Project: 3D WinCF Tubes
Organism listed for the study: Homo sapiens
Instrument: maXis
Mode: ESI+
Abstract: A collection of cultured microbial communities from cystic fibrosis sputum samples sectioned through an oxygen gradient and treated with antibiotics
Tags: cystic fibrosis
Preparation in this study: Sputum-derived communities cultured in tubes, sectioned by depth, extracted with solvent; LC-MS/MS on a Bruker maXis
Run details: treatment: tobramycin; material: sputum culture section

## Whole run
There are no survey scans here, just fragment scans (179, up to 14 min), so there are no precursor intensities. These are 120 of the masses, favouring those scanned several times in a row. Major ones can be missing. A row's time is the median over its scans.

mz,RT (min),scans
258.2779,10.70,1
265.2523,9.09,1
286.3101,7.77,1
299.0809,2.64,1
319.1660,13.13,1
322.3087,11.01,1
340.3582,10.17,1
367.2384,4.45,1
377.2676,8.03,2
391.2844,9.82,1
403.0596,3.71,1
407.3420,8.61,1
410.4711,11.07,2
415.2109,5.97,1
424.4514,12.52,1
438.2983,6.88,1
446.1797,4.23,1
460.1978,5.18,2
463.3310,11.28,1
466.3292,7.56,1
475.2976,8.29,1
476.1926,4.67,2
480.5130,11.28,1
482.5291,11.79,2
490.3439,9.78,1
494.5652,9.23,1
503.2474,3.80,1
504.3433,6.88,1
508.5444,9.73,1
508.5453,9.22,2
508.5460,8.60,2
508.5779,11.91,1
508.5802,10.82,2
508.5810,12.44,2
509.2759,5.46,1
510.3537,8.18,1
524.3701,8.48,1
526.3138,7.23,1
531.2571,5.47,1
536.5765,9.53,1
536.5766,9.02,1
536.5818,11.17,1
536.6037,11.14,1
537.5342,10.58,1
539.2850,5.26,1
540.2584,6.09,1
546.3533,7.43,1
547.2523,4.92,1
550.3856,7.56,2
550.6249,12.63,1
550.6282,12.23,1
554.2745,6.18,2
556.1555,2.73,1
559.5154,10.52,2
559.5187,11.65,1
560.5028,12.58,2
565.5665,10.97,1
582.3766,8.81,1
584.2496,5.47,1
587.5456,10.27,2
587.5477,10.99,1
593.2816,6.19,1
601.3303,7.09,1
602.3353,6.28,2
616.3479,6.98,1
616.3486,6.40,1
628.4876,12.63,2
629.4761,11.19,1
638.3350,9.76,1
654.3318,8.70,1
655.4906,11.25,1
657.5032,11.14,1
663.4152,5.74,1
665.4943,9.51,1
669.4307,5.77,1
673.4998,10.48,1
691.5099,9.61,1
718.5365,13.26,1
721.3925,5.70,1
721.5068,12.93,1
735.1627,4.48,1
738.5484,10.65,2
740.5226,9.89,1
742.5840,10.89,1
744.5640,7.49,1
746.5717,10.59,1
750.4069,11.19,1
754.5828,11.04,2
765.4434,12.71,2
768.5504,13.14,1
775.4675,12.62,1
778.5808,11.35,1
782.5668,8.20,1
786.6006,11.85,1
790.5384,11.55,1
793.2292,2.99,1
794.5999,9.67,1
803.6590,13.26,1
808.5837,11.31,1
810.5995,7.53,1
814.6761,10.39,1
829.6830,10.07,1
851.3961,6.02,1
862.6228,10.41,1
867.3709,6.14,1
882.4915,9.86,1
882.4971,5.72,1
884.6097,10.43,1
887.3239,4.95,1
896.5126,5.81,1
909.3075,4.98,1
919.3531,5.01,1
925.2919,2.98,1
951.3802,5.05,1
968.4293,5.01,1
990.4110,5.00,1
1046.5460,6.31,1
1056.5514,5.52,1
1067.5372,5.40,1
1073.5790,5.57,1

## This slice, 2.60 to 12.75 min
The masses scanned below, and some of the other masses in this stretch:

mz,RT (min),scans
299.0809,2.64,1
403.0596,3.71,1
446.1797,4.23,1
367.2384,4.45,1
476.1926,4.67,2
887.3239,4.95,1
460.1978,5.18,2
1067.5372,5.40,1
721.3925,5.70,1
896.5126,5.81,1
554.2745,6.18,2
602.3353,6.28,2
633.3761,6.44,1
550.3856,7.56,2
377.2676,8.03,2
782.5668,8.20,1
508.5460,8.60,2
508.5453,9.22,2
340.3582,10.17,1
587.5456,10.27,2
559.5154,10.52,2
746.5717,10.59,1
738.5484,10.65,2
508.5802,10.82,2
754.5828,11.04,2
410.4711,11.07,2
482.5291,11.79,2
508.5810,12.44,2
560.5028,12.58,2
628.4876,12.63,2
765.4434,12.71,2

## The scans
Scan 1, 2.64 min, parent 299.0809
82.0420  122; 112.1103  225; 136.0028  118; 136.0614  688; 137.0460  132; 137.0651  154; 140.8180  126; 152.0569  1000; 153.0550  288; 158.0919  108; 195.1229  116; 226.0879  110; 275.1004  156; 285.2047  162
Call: Low-mass fragments fit 112.1103 C7H14N+. Tentative formulas, best first: C11H15N4O4S+ 0.25. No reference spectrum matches.

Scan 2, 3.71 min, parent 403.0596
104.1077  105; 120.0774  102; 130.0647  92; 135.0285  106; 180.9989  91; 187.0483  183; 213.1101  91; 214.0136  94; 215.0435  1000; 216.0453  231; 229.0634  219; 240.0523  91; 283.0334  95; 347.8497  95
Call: Low-mass fragments fit 130.0647 C9H8N+, 104.1077 C5H14NO+. Tentative formulas, best first: C18H15N2O7S+ 0.13. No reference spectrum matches.

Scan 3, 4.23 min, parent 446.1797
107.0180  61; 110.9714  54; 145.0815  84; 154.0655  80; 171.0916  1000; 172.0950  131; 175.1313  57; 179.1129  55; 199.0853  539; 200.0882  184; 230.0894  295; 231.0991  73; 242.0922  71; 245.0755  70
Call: [M+H]+ of C24H23N5O4; best candidate, uncertain: Fumiquinazoline a, CC1NC2N(C1=O)c1ccccc1C2(O)CC1C(O)=NC(C)c2nc3ccccc3c(=O)n21.
Ranked candidates for C24H23N5O4 [M+H]+: 0.63 Fumiquinazoline a, CC1NC2N(C1=O)c1ccccc1C2(O)CC1C(O)=NC(C)c2nc3ccccc3c(=O)n21; 0.10 CC1=NC(O)C(CC2(O)c3ccccc3N3C(=O)C(C)NC32)n2c1nc1ccccc1c2=O; 0.27 none of these

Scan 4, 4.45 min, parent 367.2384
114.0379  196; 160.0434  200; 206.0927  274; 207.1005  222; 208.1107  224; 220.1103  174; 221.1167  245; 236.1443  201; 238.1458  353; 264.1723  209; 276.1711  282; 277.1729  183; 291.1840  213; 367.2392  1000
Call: [M+H]+ of C23H30N2O2; best candidate, uncertain: Fumigaclavine C, C=CC(C)(C)c1[nH]c2cccc3c2c1CC1C3C(OC(C)=O)C(C)CN1C.

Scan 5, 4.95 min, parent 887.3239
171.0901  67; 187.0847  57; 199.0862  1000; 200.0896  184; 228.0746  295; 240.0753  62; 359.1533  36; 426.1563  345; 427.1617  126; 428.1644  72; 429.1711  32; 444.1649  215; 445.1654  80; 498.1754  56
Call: Tentative composition C48H43N10O8+. Another ion of the same compound would help confirm this.

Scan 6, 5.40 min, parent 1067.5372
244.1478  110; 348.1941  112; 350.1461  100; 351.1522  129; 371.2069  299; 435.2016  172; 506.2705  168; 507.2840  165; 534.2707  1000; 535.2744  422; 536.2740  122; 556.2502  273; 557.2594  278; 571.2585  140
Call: Tentative composition C58H71N10O10+. Another ion of the same compound would help confirm this. Some main peaks are unassigned, so the spectrum may be mixed.

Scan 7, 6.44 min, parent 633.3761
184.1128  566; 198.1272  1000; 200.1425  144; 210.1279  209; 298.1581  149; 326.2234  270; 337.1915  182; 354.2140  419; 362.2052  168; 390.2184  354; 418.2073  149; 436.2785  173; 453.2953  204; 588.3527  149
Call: Mass differences fit CH3NO to 588.3527. Formula: undetermined. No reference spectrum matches.

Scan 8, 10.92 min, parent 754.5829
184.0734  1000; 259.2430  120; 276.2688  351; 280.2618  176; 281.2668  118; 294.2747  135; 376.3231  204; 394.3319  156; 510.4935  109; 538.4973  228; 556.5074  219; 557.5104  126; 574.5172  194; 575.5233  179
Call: Mass differences fit C6H12O6 to 574.5172. Formula: undetermined. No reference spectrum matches.

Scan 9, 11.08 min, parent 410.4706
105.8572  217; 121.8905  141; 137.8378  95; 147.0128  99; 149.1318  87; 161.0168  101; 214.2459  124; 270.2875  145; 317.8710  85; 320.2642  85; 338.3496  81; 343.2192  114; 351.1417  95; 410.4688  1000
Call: Tentative composition C28H60N+. A better scan would help confirm this.

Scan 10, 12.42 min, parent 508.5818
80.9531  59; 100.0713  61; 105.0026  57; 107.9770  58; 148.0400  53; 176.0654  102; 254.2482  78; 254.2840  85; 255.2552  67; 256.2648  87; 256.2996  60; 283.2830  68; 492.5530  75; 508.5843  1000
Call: Tentative composition C35H74N+. A better scan would help confirm this.

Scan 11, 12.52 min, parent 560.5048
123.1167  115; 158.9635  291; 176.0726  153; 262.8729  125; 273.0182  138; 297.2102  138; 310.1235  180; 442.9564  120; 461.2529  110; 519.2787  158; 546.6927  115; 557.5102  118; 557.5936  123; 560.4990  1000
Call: Tentative composition C34H67NNaO3+. Another ion of the same compound would help confirm this.

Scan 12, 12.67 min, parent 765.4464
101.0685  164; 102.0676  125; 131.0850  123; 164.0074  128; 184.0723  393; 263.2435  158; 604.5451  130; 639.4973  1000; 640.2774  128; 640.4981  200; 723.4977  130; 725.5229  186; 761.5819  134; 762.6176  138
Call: Low-mass fragments fit 131.0850 C10H11+. Formula: undetermined. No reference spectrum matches.

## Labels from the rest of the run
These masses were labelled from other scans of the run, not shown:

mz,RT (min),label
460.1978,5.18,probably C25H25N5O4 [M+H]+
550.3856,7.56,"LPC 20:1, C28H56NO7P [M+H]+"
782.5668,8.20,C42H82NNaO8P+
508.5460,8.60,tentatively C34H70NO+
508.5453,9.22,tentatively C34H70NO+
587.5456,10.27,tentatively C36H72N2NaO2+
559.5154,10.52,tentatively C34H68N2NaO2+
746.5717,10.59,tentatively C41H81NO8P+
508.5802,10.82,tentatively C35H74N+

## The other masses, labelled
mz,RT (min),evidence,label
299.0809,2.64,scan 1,unlabelled
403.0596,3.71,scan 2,unlabelled
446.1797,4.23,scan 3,"tentatively Fumiquinazoline a, C24H23N5O4 [M+H]+"
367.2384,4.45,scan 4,"tentatively Fumigaclavine C, C23H30N2O2 [M+H]+"
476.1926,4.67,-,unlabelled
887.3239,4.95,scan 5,tentatively C48H43N10O8+
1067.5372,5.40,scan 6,tentatively C58H71N10O10+ (the spectrum may be mixed)
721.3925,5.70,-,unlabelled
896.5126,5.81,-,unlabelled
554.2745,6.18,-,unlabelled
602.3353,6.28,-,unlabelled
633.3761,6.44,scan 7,unlabelled
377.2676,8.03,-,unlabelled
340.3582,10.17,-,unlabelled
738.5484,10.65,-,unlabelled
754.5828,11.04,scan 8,unlabelled
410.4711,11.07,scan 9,tentatively C28H60N+
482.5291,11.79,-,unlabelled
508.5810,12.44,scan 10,tentatively C35H74N+
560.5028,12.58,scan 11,tentatively C34H67NNaO3+
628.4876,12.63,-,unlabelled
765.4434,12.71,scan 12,unlabelled